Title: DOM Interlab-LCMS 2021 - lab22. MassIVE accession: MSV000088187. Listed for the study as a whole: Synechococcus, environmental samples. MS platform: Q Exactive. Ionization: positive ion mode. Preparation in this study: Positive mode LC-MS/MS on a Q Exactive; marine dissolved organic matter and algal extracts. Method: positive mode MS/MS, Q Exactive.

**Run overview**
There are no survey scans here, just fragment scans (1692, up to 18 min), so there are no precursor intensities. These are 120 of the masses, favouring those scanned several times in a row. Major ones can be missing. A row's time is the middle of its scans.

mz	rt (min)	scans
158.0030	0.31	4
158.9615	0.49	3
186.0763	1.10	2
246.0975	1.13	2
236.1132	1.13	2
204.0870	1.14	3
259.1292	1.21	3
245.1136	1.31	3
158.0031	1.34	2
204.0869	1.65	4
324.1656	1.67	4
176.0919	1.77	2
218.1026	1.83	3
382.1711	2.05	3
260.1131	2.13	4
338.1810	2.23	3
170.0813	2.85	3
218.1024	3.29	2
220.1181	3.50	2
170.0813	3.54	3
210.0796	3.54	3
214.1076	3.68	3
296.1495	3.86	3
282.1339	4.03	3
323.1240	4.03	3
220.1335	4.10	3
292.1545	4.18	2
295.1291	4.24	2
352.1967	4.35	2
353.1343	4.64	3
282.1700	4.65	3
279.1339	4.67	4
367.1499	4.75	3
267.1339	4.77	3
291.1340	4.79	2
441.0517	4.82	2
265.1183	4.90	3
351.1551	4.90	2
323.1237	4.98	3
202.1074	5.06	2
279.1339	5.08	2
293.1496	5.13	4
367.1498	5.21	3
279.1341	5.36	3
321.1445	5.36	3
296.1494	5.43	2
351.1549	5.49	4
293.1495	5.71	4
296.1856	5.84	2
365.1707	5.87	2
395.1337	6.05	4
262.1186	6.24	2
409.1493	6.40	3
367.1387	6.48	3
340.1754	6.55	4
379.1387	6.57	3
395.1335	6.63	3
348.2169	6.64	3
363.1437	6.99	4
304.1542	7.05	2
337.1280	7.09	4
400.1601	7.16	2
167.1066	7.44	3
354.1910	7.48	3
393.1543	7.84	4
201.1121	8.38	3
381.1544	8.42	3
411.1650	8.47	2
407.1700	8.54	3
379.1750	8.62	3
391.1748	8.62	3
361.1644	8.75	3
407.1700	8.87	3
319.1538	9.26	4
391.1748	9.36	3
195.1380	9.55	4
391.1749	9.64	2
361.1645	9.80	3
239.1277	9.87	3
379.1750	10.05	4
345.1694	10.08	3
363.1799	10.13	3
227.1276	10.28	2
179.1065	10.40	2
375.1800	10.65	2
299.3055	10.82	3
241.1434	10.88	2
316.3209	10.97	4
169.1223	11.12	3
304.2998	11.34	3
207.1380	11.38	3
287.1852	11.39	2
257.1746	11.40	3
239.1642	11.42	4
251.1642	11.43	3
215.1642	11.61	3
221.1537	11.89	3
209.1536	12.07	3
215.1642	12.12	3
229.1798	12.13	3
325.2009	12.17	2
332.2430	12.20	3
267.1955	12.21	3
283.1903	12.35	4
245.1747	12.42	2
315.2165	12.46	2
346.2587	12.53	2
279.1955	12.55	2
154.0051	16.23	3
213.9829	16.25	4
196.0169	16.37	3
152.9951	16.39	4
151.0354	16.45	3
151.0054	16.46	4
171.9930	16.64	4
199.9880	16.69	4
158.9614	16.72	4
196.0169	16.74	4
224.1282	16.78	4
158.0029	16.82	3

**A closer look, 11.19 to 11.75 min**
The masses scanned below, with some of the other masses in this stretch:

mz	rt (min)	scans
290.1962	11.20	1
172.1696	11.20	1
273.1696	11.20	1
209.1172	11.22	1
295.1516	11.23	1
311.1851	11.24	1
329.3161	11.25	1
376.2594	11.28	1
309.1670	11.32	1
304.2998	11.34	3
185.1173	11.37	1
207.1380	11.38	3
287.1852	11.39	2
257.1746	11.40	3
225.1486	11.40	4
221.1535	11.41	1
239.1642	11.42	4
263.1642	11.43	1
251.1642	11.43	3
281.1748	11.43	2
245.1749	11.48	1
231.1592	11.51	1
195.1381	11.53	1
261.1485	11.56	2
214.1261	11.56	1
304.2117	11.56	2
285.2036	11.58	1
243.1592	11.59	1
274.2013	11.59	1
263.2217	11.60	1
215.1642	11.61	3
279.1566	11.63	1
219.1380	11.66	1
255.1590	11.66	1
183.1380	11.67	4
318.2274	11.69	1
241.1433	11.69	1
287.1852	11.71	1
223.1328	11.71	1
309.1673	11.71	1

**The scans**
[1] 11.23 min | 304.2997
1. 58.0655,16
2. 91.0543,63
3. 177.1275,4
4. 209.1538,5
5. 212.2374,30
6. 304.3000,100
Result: Benzododecinium, CCCCCCCCCCCC[N+](C)(C)Cc1ccccc1 or a close isomer (C21H38N, [M]+).
Annotated peaks: 58.0655: C3H8N+; 91.0543: C7H7+; 212.2374: C14H30N+ loss of C7H8; 304.3000: C21H38N+ (precursor)

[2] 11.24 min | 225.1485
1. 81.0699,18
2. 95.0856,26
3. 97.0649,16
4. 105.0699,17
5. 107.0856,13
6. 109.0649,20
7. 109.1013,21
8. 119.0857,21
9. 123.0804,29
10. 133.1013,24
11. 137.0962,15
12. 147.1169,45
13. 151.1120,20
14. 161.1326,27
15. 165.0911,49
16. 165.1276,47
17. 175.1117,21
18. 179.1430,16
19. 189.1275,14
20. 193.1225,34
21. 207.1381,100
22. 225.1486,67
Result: Ion formula C13H21O3+; adduct and structure open.
Annotated peaks: 81.0699: C6H9+ loss of C7H12O3; 95.0856: C7H11+ loss of C6H10O3; 97.0649: C6H9O+ loss of C7H12O2; 105.0699: C8H9+ loss of C5H12O3; 107.0856: C8H11+ loss of C5H10O3; 109.0649: C7H9O+ loss of C6H12O2; 109.1013: C8H13+ loss of C5H8O3; 119.0857: C9H11+ loss of C4H10O3; 123.0804: C8H11O+ loss of C5H10O2; 133.1013: C10H13+ loss of C3H8O3; 137.0962: C9H13O+ loss of C4H8O2; 147.1169: C11H15+ loss of C2H6O3; 151.1120: C10H15O+ loss of C3H6O2; 161.1326: C12H17+ loss of CH2O2 + H2O; 165.0911: C10H13O2+ loss of C3H8O; 165.1276: C11H17O+ loss of C2H4O2; 175.1117: C12H15O+; 179.1430: C12H19O+ loss of CH2O2; 189.1275: C13H17O+ loss of 2 H2O; 193.1225: C12H17O2+ loss of CH4O; 207.1381: C13H19O2+ loss of H2O; 225.1486: C13H21O3+ (precursor)

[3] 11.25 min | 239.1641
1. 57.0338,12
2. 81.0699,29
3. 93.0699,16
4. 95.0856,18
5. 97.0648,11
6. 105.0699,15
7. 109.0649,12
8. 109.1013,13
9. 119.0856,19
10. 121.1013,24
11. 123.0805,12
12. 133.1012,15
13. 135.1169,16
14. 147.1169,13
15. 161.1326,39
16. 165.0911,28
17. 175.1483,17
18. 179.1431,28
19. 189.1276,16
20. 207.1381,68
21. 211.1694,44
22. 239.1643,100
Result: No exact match. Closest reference: Methyl jasmonate, CCC=CCC1C(=O)CCC1CC(=O)OC ([M+H]+ 225.1485), shifted by +14.0157 (+CH2). So [M+H]+ of C14H22O3. The scaffold is a hypothesis.
Annotated peaks: 57.0338: C3H5O+ loss of C11H18O2; 81.0699: C6H9+ loss of C8H14O3; 93.0699: C7H9+ loss of C7H14O3; 95.0856: C7H11+ loss of C7H12O3; 97.0648: C6H9O+ loss of C8H14O2; 105.0699: C8H9+ loss of C6H14O3; 109.0649: C7H9O+ loss of C7H14O2; 109.1013: C8H13+ loss of C6H10O3; 119.0856: C9H11+ loss of C5H12O3; 121.1013: C9H13+ loss of C5H10O3; 123.0805: C8H11O+ loss of C6H12O2; 133.1012: C10H13+ loss of C4H10O3; 135.1169: C10H15+ loss of C4H8O3; 147.1169: C11H15+ loss of C3H8O3; 161.1326: C12H17+ loss of C2H6O3; 165.0911: C10H13O2+ loss of C4H10O; 175.1483: C13H19+ loss of CH2O2 + H2O; 179.1431: C12H19O+ loss of C2H4O2; 189.1276: C13H17O+; 207.1381: C13H19O2+ loss of CH4O; 239.1643: C14H23O3+ (precursor)

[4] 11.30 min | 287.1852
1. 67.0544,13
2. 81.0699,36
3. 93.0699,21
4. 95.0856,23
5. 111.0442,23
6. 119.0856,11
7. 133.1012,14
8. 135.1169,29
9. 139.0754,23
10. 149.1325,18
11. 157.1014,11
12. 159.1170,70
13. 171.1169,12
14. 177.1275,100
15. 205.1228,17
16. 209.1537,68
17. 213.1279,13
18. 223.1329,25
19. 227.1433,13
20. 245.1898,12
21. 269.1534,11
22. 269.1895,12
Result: C15H27O5+; most likely C15H26O5 as [M+H]+. No structure assigned.
Annotated peaks: 67.0544: C5H7+; 81.0699: C6H9+; 93.0699: C7H9+ loss of C8H18O5; 95.0856: C7H11+ loss of C8H16O5; 111.0442: C6H7O2+ loss of C9H20O3; 119.0856: C9H11+; 133.1012: C10H13+; 135.1169: C10H15+ loss of C5H12O5; 139.0754: C8H11O2+ loss of C7H16O3; 149.1325: C11H17+ loss of C4H10O5; 157.1014: C12H13+; 159.1170: C12H15+; 171.1169: C13H15+; 177.1275: C12H17O+; 205.1228: C13H17O2+; 209.1537: C13H21O2+ loss of C2H6O3; 223.1329: C13H19O3+

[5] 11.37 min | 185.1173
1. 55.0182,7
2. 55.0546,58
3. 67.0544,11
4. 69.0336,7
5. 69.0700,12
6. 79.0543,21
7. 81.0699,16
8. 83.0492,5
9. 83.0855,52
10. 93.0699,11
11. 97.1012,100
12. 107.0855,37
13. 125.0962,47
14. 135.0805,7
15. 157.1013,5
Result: Ion formula C10H17O3+; adduct and structure open.
Annotated peaks: 55.0182: C3H3O+ loss of C7H14O2; 55.0546: C4H7+ loss of C6H10O3; 67.0544: C5H7+ loss of C5H10O3; 69.0336: C4H5O+ loss of C6H12O2; 69.0700: C5H9+ loss of C5H8O3; 79.0543: C6H7+ loss of C4H10O3; 81.0699: C6H9+ loss of C4H8O3; 83.0492: C5H7O+ loss of C5H10O2; 83.0855: C6H11+ loss of C4H6O3; 93.0699: C7H9+ loss of C3H8O3; 97.1012: C7H13+ loss of C3H4O3; 107.0855: C8H11+ loss of C2H6O3; 125.0962: C8H13O+ loss of C2H4O2; 135.0805: C9H11O+

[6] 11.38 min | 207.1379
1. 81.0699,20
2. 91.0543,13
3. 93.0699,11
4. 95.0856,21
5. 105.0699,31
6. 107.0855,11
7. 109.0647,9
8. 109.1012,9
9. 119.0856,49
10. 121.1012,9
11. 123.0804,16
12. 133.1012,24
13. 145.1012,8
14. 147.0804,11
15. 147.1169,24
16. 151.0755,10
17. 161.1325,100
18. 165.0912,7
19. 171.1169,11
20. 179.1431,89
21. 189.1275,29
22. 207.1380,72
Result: Ion formula C13H19O2+; adduct and structure open.
Annotated peaks: 81.0699: C6H9+ loss of C7H10O2; 91.0543: C7H7+ loss of C6H12O2; 93.0699: C7H9+ loss of C6H10O2; 95.0856: C7H11+ loss of C6H8O2; 105.0699: C8H9+ loss of C5H10O2; 107.0855: C8H11+ loss of C5H8O2; 109.0647: C7H9O+ loss of C6H10O; 109.1012: C8H13+ loss of C5H6O2; 119.0856: C9H11+ loss of C4H8O2; 121.1012: C9H13+ loss of C4H6O2; 123.0804: C8H11O+ loss of C5H8O; 133.1012: C10H13+ loss of C3H6O2; 145.1012: C11H13+ loss of C2H6O2; 147.0804: C10H11O+ loss of C3H8O; 147.1169: C11H15+ loss of C2H4O2; 151.0755: C9H11O2+ loss of C4H8; 161.1325: C12H17+ loss of CH2O2; 165.0912: C10H13O2+ loss of C3H6; 171.1169: C13H15+ loss of 2 H2O; 179.1431: C12H19O+ loss of CO; 189.1275: C13H17O+ loss of H2O; 207.1380: C13H19O2+ (precursor)

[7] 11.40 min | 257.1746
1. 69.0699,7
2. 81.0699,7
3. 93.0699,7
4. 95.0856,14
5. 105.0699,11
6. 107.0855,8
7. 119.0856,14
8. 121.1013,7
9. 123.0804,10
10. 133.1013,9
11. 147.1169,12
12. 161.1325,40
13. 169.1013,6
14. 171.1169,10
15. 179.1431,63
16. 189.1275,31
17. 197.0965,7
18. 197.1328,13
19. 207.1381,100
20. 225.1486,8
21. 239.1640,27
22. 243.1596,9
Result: Ion formula C14H25O4+; adduct and structure open.
Annotated peaks: 69.0699: C5H9+ loss of C9H16O4; 81.0699: C6H9+ loss of C8H16O4; 93.0699: C7H9+ loss of C7H16O4; 95.0856: C7H11+ loss of C7H14O4; 105.0699: C8H9+; 107.0855: C8H11+ loss of C6H14O4; 119.0856: C9H11+; 121.1013: C9H13+ loss of C5H12O4; 123.0804: C8H11O+ loss of C6H14O3; 133.1013: C10H13+; 147.1169: C11H15+; 161.1325: C12H17+; 169.1013: C13H13+; 171.1169: C13H15+; 179.1431: C12H19O+ loss of C2H6O3; 189.1275: C13H17O+; 207.1381: C13H19O2+; 225.1486: C13H21O3+ loss of CH4O; 239.1640: C14H23O3+ loss of H2O; 243.1596: C13H23O4+ loss of CH2

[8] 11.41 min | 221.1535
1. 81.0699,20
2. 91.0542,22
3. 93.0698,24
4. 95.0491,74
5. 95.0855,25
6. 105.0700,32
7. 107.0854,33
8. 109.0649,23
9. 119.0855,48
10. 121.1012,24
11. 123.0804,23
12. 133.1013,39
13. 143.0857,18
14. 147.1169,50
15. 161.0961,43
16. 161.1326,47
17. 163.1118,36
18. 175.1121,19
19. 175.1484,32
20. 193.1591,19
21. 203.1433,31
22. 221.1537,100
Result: Appears at about the same time as scan 3, and together they fit one molecule, C14H22O3, as [M+H]+ there and [M+H-H2O]+ here. The ion is then C14H21O2+.
Annotated peaks: 81.0699: C6H9+ loss of C8H12O2; 91.0542: C7H7+ loss of C7H14O2; 93.0698: C7H9+ loss of C7H12O2; 95.0491: C6H7O+ loss of C8H14O; 95.0855: C7H11+ loss of C7H10O2; 105.0700: C8H9+ loss of C6H12O2; 107.0854: C8H11+ loss of C6H10O2; 109.0649: C7H9O+ loss of C7H12O; 119.0855: C9H11+ loss of C5H10O2; 121.1012: C9H13+ loss of C5H8O2; 123.0804: C8H11O+ loss of C6H10O; 133.1013: C10H13+ loss of C4H8O2; 143.0857: C11H11+; 147.1169: C11H15+ loss of C3H6O2; 161.0961: C11H13O+ loss of C3H8O; 161.1326: C12H17+ loss of C2H4O2; 163.1118: C11H15O+ loss of C3H6O; 175.1121: C12H15O+ loss of C2H6O; 175.1484: C13H19+ loss of CH2O2; 193.1591: C13H21O+ loss of CO; 203.1433: C14H19O+ loss of H2O; 221.1537: C14H21O2+ (precursor)

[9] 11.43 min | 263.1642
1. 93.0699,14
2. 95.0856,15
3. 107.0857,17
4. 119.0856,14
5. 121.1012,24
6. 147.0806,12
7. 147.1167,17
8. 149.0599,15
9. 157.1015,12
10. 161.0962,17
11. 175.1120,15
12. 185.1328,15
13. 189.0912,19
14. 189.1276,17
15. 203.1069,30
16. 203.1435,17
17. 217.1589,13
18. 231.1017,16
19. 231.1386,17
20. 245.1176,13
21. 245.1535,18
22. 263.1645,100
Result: Ion formula C16H23O3+; adduct and structure open.
Annotated peaks: 93.0699: C7H9+ loss of C9H14O3; 95.0856: C7H11+ loss of C9H12O3; 107.0857: C8H11+ loss of C8H12O3; 119.0856: C9H11+ loss of C7H12O3; 121.1012: C9H13+ loss of C7H10O3; 147.0806: C10H11O+ loss of C6H12O2; 147.1167: C11H15+ loss of C5H8O3; 149.0599: C9H9O2+ loss of C7H14O; 157.1015: C12H13+ loss of C4H10O3; 161.0962: C11H13O+ loss of C5H10O2; 175.1120: C12H15O+ loss of C4H8O2; 185.1328: C14H17+ loss of C2H6O3; 189.0912: C12H13O2+ loss of C4H10O; 189.1276: C13H17O+ loss of C3H6O2; 203.1069: C13H15O2+ loss of C3H8O; 203.1435: C14H19O+ loss of C2H4O2; 217.1589: C15H21O+ loss of CH2O2; 231.1386: C15H19O2+ loss of CH4O; 245.1535: C16H21O2+ loss of H2O; 263.1645: C16H23O3+ (precursor)

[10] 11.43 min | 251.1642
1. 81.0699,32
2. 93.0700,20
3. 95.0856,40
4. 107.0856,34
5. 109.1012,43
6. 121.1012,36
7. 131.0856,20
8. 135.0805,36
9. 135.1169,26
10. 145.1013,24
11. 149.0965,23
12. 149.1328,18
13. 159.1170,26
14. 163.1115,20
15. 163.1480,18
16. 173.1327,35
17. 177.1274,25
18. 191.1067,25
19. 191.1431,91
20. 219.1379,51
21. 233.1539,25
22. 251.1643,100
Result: Ion formula C15H23O3+; adduct and structure open.
Annotated peaks: 81.0699: C6H9+ loss of C9H14O3; 93.0700: C7H9+ loss of C8H14O3; 95.0856: C7H11+ loss of C8H12O3; 107.0856: C8H11+ loss of C7H12O3; 109.1012: C8H13+ loss of C7H10O3; 121.1012: C9H13+ loss of C6H10O3; 131.0856: C10H11+ loss of C5H12O3; 135.0805: C9H11O+ loss of C6H12O2; 135.1169: C10H15+ loss of C5H8O3; 145.1013: C11H13+ loss of C4H10O3; 149.0965: C10H13O+ loss of C5H10O2; 149.1328: C11H17+ loss of C4H6O3; 159.1170: C12H15+ loss of C3H8O3; 163.1115: C11H15O+ loss of C4H8O2; 163.1480: C12H19+ loss of C3H4O3; 173.1327: C13H17+ loss of C2H6O3; 177.1274: C12H17O+ loss of C3H6O2; 191.1067: C12H15O2+ loss of C3H8O; 191.1431: C13H19O+ loss of C2H4O2; 219.1379: C14H19O2+ loss of CH4O; 233.1539: C15H21O2+ loss of H2O; 251.1643: C15H23O3+ (precursor)

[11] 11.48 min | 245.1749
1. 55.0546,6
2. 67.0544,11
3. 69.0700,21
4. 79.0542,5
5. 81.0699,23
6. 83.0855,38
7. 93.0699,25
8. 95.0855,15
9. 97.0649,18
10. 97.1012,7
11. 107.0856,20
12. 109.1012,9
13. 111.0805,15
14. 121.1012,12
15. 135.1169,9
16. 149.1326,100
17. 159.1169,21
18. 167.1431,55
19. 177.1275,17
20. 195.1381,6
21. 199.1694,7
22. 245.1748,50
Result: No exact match. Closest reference: Dodecanedioic acid, O=C(O)CCCCCCCCCCC(=O)O ([M+H]+ 231.1591), shifted by +14.0157 (+CH2). So [M+H]+ of C13H24O4. Reads as one more CH2 (methylated form or homolog).
Annotated peaks: 55.0546: C4H7+ loss of C9H18O4; 67.0544: C5H7+ loss of C8H18O4; 69.0700: C5H9+ loss of C8H16O4; 79.0542: C6H7+; 81.0699: C6H9+ loss of C7H16O4; 83.0855: C6H11+ loss of C7H14O4; 93.0699: C7H9+; 95.0855: C7H11+ loss of C6H14O4; 97.0649: C6H9O+ loss of C7H16O3; 97.1012: C7H13+ loss of C6H12O4; 107.0856: C8H11+; 109.1012: C8H13+ loss of C5H12O4; 111.0805: C7H11O+ loss of C6H14O3; 121.1012: C9H13+; 135.1169: C10H15+; 149.1326: C11H17+; 159.1169: C12H15+; 167.1431: C11H19O+ loss of C2H6O3; 177.1275: C12H17O+; 195.1381: C12H19O2+; 199.1694: C12H23O2+ loss of CH2O2; 245.1748: C13H25O4+ (precursor)

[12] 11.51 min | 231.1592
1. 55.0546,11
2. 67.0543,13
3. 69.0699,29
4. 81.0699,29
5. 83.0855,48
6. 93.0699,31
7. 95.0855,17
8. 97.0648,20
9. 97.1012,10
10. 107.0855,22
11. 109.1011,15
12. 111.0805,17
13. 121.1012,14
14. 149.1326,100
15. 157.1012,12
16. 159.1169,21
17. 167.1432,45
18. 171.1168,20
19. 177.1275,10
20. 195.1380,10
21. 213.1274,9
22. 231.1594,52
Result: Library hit: Dodecanedioic acid; C12H22O4; [M+H]+; O=C(O)CCCCCCCCCCC(=O)O. Lipid shorthand: FA 12:1;O2. The spectrum does not place double bonds or branches.
Annotated peaks: 55.0546: C4H7+ loss of C8H16O4; 67.0543: C5H7+ loss of C7H16O4; 69.0699: C5H9+ loss of C7H14O4; 81.0699: C6H9+ loss of C6H14O4; 83.0855: C6H11+ loss of C6H12O4; 93.0699: C7H9+; 95.0855: C7H11+ loss of C5H12O4; 97.0648: C6H9O+ loss of C6H14O3; 97.1012: C7H13+ loss of C5H10O4; 107.0855: C8H11+; 109.1011: C8H13+ loss of C4H10O4; 111.0805: C7H11O+ loss of C5H12O3; 121.1012: C9H13+; 149.1326: C11H17+; 159.1169: C12H15+; 167.1432: C11H19O+ loss of CH2O2 + H2O; 177.1275: C12H17O+ loss of 3 H2O; 195.1380: C12H19O2+ loss of 2 H2O; 231.1594: C12H23O4+ (precursor)

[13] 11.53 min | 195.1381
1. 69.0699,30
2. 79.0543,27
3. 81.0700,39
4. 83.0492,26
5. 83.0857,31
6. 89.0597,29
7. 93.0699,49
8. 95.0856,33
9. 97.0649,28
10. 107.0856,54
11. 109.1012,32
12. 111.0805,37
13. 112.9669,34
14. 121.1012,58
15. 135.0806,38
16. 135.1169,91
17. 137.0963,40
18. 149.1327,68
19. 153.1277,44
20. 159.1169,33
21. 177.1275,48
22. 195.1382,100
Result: Comes out with scan 12, and the two masses fit one molecule, C12H22O4, as [M+H]+ there and [M+H-2H2O]+ here. That would make the ion C12H19O2+.
Annotated peaks: 69.0699: C5H9+ loss of C7H10O2; 79.0543: C6H7+ loss of C6H12O2; 81.0700: C6H9+ loss of C6H10O2; 83.0492: C5H7O+ loss of C7H12O; 83.0857: C6H11+ loss of C6H8O2; 93.0699: C7H9+ loss of C5H10O2; 95.0856: C7H11+ loss of C5H8O2; 97.0649: C6H9O+ loss of C6H10O; 107.0856: C8H11+ loss of C4H8O2; 109.1012: C8H13+ loss of C4H6O2; 111.0805: C7H11O+ loss of C5H8O; 121.1012: C9H13+ loss of C3H6O2; 135.0806: C9H11O+ loss of C3H8O; 135.1169: C10H15+ loss of C2H4O2; 137.0963: C9H13O+ loss of C3H6O; 149.1327: C11H17+ loss of CH2O2; 153.1277: C10H17O+ loss of C2H2O; 159.1169: C12H15+ loss of 2 H2O; 177.1275: C12H17O+ loss of H2O; 195.1382: C12H19O2+ (precursor)

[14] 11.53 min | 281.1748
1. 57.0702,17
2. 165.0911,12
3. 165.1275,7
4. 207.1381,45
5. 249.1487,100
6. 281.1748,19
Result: Level 3: related to the [M+H]+ ion of Methyl jasmonate, CCC=CCC1C(=O)CCC1CC(=O)OC, with +C3H4O (+56.0262 Da). That gives C16H24O4 ([M+H]+). The link is tentative.
Annotated peaks: 57.0702: C4H9+; 165.0911: C10H13O2+ loss of C6H12O2; 165.1275: C11H17O+ loss of C5H8O3; 207.1381: C13H19O2+ loss of C3H6O2; 249.1487: C15H21O3+ loss of CH4O; 281.1748: C16H25O4+ (precursor)

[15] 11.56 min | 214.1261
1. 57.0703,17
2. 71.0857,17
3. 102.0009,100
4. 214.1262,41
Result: Octhilinone, CCCCCCCCn1sccc1=O; C11H19NOS, [M+H]+. No standard was run.
Annotated peaks: 57.0703: C4H9+ from *CCCC; 71.0857: C5H11+ from *CCCCC; 102.0009: C3H4NOS+ loss of C8H16; 214.1262: C11H20NOS+ (precursor)
Ranked candidates for C11H19NOS [M+H]+: 0.97 Octhilinone, CCCCCCCCn1sccc1=O; 0.03 other

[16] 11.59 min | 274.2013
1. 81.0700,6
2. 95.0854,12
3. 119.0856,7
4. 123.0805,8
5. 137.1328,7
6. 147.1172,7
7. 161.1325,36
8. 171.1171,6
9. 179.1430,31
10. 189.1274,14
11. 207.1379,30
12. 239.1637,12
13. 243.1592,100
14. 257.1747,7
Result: Ion formula C14H28NO4+; adduct and structure open.
Annotated peaks: 81.0700: C6H9+ loss of C8H19NO4; 95.0854: C7H11+ loss of C7H17NO4; 119.0856: C9H11+; 123.0805: C8H11O+; 137.1328: C10H17+ loss of C4H11NO4; 147.1172: C11H15+; 161.1325: C12H17+; 171.1171: C13H15+; 179.1430: C12H19O+; 189.1274: C13H17O+; 207.1379: C13H19O2+; 239.1637: C14H23O3+ loss of H2O + NH3; 243.1592: C13H23O4+ loss of CH5N; 257.1747: C14H25O4+ loss of NH3

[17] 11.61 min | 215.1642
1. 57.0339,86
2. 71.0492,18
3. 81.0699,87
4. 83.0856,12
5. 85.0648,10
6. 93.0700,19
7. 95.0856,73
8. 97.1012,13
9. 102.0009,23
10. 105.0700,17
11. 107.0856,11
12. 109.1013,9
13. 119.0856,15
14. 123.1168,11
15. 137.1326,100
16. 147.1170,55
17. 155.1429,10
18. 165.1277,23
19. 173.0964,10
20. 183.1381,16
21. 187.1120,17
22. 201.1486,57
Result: C12H23O3+; most likely C12H22O3 as [M+H]+. No structure assigned.
Annotated peaks: 57.0339: C3H5O+ loss of C9H18O2; 71.0492: C4H7O+ loss of C8H16O2; 81.0699: C6H9+ loss of C6H14O3; 83.0856: C6H11+ loss of C6H12O3; 85.0648: C5H9O+ loss of C7H14O2; 93.0700: C7H9+; 95.0856: C7H11+ loss of C5H12O3; 97.1012: C7H13+ loss of C5H10O3; 105.0700: C8H9+; 107.0856: C8H11+; 109.1013: C8H13+ loss of C4H10O3; 119.0856: C9H11+; 123.1168: C9H15+ loss of C3H8O3; 137.1326: C10H17+ loss of C2H6O3; 147.1170: C11H15+; 155.1429: C10H19O+ loss of C2H4O2; 165.1277: C11H17O+; 183.1381: C11H19O2+ loss of CH4O; 201.1486: C11H21O3+ loss of CH2

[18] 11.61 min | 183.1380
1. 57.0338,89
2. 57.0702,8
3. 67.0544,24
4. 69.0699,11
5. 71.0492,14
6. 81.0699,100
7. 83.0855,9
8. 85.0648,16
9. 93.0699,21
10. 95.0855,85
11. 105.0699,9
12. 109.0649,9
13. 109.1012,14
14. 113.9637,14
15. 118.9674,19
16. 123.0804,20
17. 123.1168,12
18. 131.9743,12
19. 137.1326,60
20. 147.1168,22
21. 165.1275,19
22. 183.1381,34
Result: Ion formula C11H19O2+; adduct and structure open.
Annotated peaks: 57.0338: C3H5O+ loss of C8H14O; 57.0702: C4H9+ loss of C7H10O2; 67.0544: C5H7+ loss of C6H12O2; 69.0699: C5H9+ loss of C6H10O2; 71.0492: C4H7O+ loss of C7H12O; 81.0699: C6H9+ loss of C5H10O2; 83.0855: C6H11+ loss of C5H8O2; 85.0648: C5H9O+ loss of C6H10O; 93.0699: C7H9+ loss of C4H10O2; 95.0855: C7H11+ loss of C4H8O2; 105.0699: C8H9+; 109.0649: C7H9O+ loss of C4H10O; 109.1012: C8H13+ loss of C3H6O2; 123.0804: C8H11O+ loss of C3H8O; 123.1168: C9H15+ loss of C2H4O2; 137.1326: C10H17+ loss of CH2O2; 147.1168: C11H15+ loss of 2 H2O; 165.1275: C11H17O+ loss of H2O; 183.1381: C11H19O2+ (precursor)

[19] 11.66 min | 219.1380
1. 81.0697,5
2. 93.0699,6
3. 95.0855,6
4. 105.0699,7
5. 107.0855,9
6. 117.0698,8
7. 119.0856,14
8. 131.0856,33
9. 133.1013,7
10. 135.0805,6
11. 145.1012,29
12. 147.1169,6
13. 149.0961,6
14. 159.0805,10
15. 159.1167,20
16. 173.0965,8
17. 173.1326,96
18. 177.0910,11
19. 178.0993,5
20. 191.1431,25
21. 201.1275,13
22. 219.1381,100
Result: Ion formula C14H19O2+; adduct and structure open.
Annotated peaks: 81.0697: C6H9+ loss of C8H10O2; 93.0699: C7H9+ loss of C7H10O2; 95.0855: C7H11+ loss of C7H8O2; 105.0699: C8H9+ loss of C6H10O2; 107.0855: C8H11+ loss of C6H8O2; 117.0698: C9H9+ loss of C5H10O2; 119.0856: C9H11+ loss of C5H8O2; 131.0856: C10H11+ loss of C4H8O2; 133.1013: C10H13+ loss of C4H6O2; 135.0805: C9H11O+ loss of C5H8O; 145.1012: C11H13+ loss of C3H6O2; 147.1169: C11H15+ loss of C3H4O2; 149.0961: C10H13O+ loss of C4H6O; 159.0805: C11H11O+ loss of C3H8O; 159.1167: C12H15+ loss of C2H4O2; 173.0965: C12H13O+ loss of C2H6O; 173.1326: C13H17+ loss of CH2O2; 177.0910: C11H13O2+ loss of C3H6; 191.1431: C13H19O+ loss of CO; 201.1275: C14H17O+ loss of H2O; 219.1381: C14H19O2+ (precursor)

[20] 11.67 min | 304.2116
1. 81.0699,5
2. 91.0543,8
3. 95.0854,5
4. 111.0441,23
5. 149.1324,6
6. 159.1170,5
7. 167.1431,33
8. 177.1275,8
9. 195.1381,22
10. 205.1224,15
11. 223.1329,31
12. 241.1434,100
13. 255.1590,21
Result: Ion formula C15H30NO5+; adduct and structure open.
Annotated peaks: 81.0699: C6H9+; 91.0543: C7H7+; 95.0854: C7H11+; 111.0441: C6H7O2+; 149.1324: C11H17+; 159.1170: C12H15+; 167.1431: C11H19O+ loss of C4H11NO4; 177.1275: C12H17O+; 195.1381: C12H19O2+; 205.1224: C13H17O2+; 223.1329: C13H19O3+; 241.1434: C13H21O4+; 255.1590: C14H23O4+

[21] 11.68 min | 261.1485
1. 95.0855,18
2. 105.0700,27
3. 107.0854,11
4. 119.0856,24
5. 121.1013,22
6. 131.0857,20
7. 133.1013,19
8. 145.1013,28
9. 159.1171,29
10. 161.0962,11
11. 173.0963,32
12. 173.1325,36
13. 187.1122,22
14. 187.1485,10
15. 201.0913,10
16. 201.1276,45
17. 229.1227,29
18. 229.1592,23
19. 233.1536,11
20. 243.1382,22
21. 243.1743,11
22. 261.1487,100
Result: Ion formula C16H21O3+; adduct and structure open.
Annotated peaks: 95.0855: C7H11+ loss of C9H10O3; 105.0700: C8H9+ loss of C8H12O3; 107.0854: C8H11+ loss of C8H10O3; 119.0856: C9H11+ loss of C7H10O3; 121.1013: C9H13+ loss of C7H8O3; 131.0857: C10H11+ loss of C6H10O3; 133.1013: C10H13+ loss of C6H8O3; 145.1013: C11H13+ loss of C5H8O3; 159.1171: C12H15+ loss of C4H6O3; 161.0962: C11H13O+ loss of C5H8O2; 173.0963: C12H13O+ loss of C4H8O2; 173.1325: C13H17+ loss of C3H4O3; 187.1122: C13H15O+ loss of C3H6O2; 187.1485: C14H19+ loss of C2H2O3; 201.0913: C13H13O2+ loss of C3H8O; 201.1276: C14H17O+ loss of C2H4O2; 229.1227: C15H17O2+ loss of CH4O; 233.1536: C15H21O2+ loss of CO; 243.1382: C16H19O2+ loss of H2O; 261.1487: C16H21O3+ (precursor)

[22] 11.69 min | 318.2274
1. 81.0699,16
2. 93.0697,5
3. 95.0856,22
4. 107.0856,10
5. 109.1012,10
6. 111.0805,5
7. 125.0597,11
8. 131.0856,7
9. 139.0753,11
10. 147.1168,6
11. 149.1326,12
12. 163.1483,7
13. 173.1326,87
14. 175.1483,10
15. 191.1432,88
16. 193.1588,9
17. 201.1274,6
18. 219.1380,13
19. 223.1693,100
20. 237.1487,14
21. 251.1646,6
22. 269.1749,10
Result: Ion formula C16H32NO5+; adduct and structure open.
Annotated peaks: 81.0699: C6H9+; 93.0697: C7H9+; 95.0856: C7H11+; 107.0856: C8H11+; 109.1012: C8H13+; 111.0805: C7H11O+; 125.0597: C7H9O2+; 131.0856: C10H11+; 139.0753: C8H11O2+; 147.1168: C11H15+; 149.1326: C11H17+; 163.1483: C12H19+; 173.1326: C13H17+; 175.1483: C13H19+; 191.1432: C13H19O+; 193.1588: C13H21O+; 201.1274: C14H17O+; 219.1380: C14H19O2+; 223.1693: C14H23O2+; 237.1487: C14H21O3+; 251.1646: C15H23O3+; 269.1749: C15H25O4+

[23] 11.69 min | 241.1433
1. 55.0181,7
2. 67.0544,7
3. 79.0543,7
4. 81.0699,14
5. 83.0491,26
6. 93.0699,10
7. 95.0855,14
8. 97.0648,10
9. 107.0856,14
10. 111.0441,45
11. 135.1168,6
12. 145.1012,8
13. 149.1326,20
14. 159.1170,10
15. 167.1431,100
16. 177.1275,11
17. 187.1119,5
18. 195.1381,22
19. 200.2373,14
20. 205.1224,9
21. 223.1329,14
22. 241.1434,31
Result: Ion formula C13H21O4+; adduct and structure open. May be an in-source fragment.
Annotated peaks: 55.0181: C3H3O+ loss of C10H18O3; 67.0544: C5H7+ loss of C8H14O4; 79.0543: C6H7+ loss of C7H14O4; 81.0699: C6H9+ loss of C7H12O4; 83.0491: C5H7O+ loss of C8H14O3; 93.0699: C7H9+ loss of C6H12O4; 95.0855: C7H11+ loss of C6H10O4; 97.0648: C6H9O+ loss of C7H12O3; 107.0856: C8H11+ loss of C5H10O4; 111.0441: C6H7O2+ loss of C7H14O2; 135.1168: C10H15+ loss of C3H6O4; 145.1012: C11H13+; 149.1326: C11H17+ loss of C2H4O4; 159.1170: C12H15+; 167.1431: C11H19O+ loss of C2H2O3; 177.1275: C12H17O+ loss of CH2O2 + H2O; 187.1119: C13H15O+ loss of 3 H2O; 195.1381: C12H19O2+ loss of CH2O2; 205.1224: C13H17O2+ loss of 2 H2O; 223.1329: C13H19O3+ loss of H2O; 241.1434: C13H21O4+ (precursor)

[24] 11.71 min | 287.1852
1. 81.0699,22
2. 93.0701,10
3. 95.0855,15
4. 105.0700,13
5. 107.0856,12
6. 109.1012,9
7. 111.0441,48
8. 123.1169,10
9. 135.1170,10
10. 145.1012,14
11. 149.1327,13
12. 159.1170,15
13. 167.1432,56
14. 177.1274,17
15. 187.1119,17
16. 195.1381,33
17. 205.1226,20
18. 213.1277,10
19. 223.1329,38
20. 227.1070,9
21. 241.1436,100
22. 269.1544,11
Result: C15H27O5+; most likely C15H26O5 as [M+H]+. No structure assigned.
Annotated peaks: 81.0699: C6H9+; 93.0701: C7H9+ loss of C8H18O5; 95.0855: C7H11+ loss of C8H16O5; 105.0700: C8H9+; 107.0856: C8H11+ loss of C7H16O5; 109.1012: C8H13+ loss of C7H14O5; 111.0441: C6H7O2+ loss of C9H20O3; 123.1169: C9H15+ loss of C6H12O5; 135.1170: C10H15+ loss of C5H12O5; 145.1012: C11H13+; 149.1327: C11H17+ loss of C4H10O5; 159.1170: C12H15+; 167.1432: C11H19O+ loss of C4H8O4; 177.1274: C12H17O+; 187.1119: C13H15O+; 195.1381: C12H19O2+ loss of C3H8O3; 205.1226: C13H17O2+; 223.1329: C13H19O3+; 241.1436: C13H21O4+ loss of C2H6O

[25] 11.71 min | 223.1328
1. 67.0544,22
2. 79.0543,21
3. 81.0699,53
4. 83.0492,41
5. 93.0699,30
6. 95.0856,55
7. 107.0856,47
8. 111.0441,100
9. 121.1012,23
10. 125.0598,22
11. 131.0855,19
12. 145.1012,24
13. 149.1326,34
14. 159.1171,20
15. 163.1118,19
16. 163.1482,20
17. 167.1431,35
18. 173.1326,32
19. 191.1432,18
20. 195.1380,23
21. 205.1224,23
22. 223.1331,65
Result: Ion formula C13H19O3+; adduct and structure open. May be an in-source fragment.
Annotated peaks: 67.0544: C5H7+ loss of C8H12O3; 79.0543: C6H7+ loss of C7H12O3; 81.0699: C6H9+ loss of C7H10O3; 83.0492: C5H7O+ loss of C8H12O2; 93.0699: C7H9+ loss of C6H10O3; 95.0856: C7H11+ loss of C6H8O3; 107.0856: C8H11+ loss of C5H8O3; 111.0441: C6H7O2+ loss of C7H12O; 121.1012: C9H13+ loss of C4H6O3; 125.0598: C7H9O2+ loss of C6H10O; 131.0855: C10H11+ loss of C3H8O3; 145.1012: C11H13+ loss of C2H6O3; 149.1326: C11H17+ loss of C2H2O3; 159.1171: C12H15+ loss of CH2O2 + H2O; 163.1118: C11H15O+ loss of C2H4O2; 167.1431: C11H19O+ loss of C2O2; 195.1380: C12H19O2+ loss of CO; 205.1224: C13H17O2+ loss of H2O; 223.1331: C13H19O3+ (precursor)

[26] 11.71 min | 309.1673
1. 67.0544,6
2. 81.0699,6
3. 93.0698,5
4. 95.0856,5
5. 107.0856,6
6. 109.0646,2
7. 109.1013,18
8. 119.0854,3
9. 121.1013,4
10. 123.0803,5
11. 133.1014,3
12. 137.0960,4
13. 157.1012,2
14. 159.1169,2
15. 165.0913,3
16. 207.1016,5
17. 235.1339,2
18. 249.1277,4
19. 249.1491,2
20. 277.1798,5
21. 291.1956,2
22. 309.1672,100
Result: Appears at about the same time as scan 24, and the two masses fit one molecule, C15H26O5, as [M+H]+ there and [M+Na]+ here. So this ion is probably C15H26NaO5+.
Annotated peaks: 67.0544: C5H7+; 81.0699: C6H9+; 93.0698: C7H9+; 95.0856: C7H11+; 107.0856: C8H11+; 109.0646: C7H9O+; 109.1013: C8H13+; 119.0854: C9H11+; 121.1013: C9H13+ loss of C6H13NaO5; 123.0803: C8H11O+ loss of C7H15NaO4; 133.1014: C10H13+; 137.0960: C9H13O+ loss of C6H13NaO4; 157.1012: C12H13+; 159.1169: C12H15+; 165.0913: C10H13O2+; 207.1016: C12H15O3+; 235.1339: C14H19O3+; 249.1491: C15H21O3+; 309.1672: C15H26NaO5+ (precursor)

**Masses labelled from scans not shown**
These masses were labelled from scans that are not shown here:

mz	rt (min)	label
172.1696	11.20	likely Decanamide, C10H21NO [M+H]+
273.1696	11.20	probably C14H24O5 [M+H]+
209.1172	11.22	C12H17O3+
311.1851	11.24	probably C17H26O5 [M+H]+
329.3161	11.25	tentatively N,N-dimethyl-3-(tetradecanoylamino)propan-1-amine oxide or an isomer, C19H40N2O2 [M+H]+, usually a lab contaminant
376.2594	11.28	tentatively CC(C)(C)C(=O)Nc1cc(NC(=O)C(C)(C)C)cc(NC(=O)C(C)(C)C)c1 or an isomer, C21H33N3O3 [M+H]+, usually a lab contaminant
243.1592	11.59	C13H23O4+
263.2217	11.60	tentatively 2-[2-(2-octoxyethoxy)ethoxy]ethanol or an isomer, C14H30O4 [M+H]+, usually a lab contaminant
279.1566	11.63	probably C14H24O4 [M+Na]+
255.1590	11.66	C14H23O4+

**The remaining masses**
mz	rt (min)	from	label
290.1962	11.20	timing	probably [M+NH4]+ of the molecule that gives 273.1696 (C14H24O5)
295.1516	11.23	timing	probably [M+Na]+ of the molecule that gives 273.1696 (C14H24O5)
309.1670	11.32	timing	probably [M+Na]+ of the molecule that gives 287.1852 (C15H26O5)
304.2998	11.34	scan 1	Benzododecinium or an isomer, C21H38N [M]+, usually a lab contaminant
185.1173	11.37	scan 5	C10H17O3+
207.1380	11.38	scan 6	C13H19O2+
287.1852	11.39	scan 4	probably C15H26O5 [M+H]+
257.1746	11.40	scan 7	C14H25O4+
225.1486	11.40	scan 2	C13H21O3+
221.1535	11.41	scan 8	C14H21O2+
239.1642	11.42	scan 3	probably C14H22O3 [M+H]+
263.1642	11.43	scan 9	C16H23O3+
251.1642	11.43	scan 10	C15H23O3+
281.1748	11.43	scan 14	probably C16H24O4 [M+H]+
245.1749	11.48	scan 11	probably C13H24O4 [M+H]+
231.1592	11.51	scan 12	putatively Dodecanedioic acid or an isomer, C12H22O4 [M+H]+
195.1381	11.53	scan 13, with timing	probably [M+H-2H2O]+ of the molecule that gives 231.1592 (putatively Dodecanedioic acid or an isomer)
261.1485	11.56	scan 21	C16H21O3+
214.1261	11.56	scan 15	Octhilinone, C11H19NOS [M+H]+, usually a lab contaminant
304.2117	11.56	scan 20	C15H30NO5+
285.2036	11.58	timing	probably [M+Na]+ of the molecule that gives 263.2217 (tentatively 2-[2-(2-octoxyethoxy)ethoxy]ethanol or an isomer), usually a lab contaminant
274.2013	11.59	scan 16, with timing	probably [M+NH4]+ of the molecule that gives 279.1566 (C14H24O4)
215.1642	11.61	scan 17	probably C12H22O3 [M+H]+
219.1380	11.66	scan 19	C14H19O2+
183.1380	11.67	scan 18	C11H19O2+
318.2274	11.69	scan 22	C16H32NO5+
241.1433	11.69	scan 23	C13H21O4+
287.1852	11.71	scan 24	probably C15H26O5 [M+H]+
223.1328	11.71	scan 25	C13H19O3+
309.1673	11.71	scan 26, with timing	probably [M+Na]+ of the molecule that gives 287.1852 (C15H26O5)

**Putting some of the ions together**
- At 11.20 min, 3 masses probably come from one molecule, C14H24O5: 273.1696 [M+H]+, 295.1516 [M+Na]+ and 290.1962 [M+NH4]+.
- At 11.39 min, 2 masses probably come from one molecule, C15H26O5: 287.1852 [M+H]+ and 309.1670 [M+Na]+.
- At 11.51 min, 2 masses probably come from one molecule, putatively Dodecanedioic acid or an isomer (C12H22O4): 231.1592 [M+H]+ and 195.1381 [M+H-2H2O]+.
- At 11.60 min, 2 masses probably come from one molecule, tentatively 2-[2-(2-octoxyethoxy)ethoxy]ethanol or an isomer (C14H30O4), usually a lab contaminant: 263.2217 [M+H]+ and 285.2036 [M+Na]+.
- At 11.63 min, 2 masses probably come from one molecule, C14H24O4: 279.1566 [M+Na]+ and 274.2013 [M+NH4]+.
- At 11.71 min, 2 masses probably come from one molecule, C15H26O5: 287.1852 [M+H]+ and 309.1673 [M+Na]+.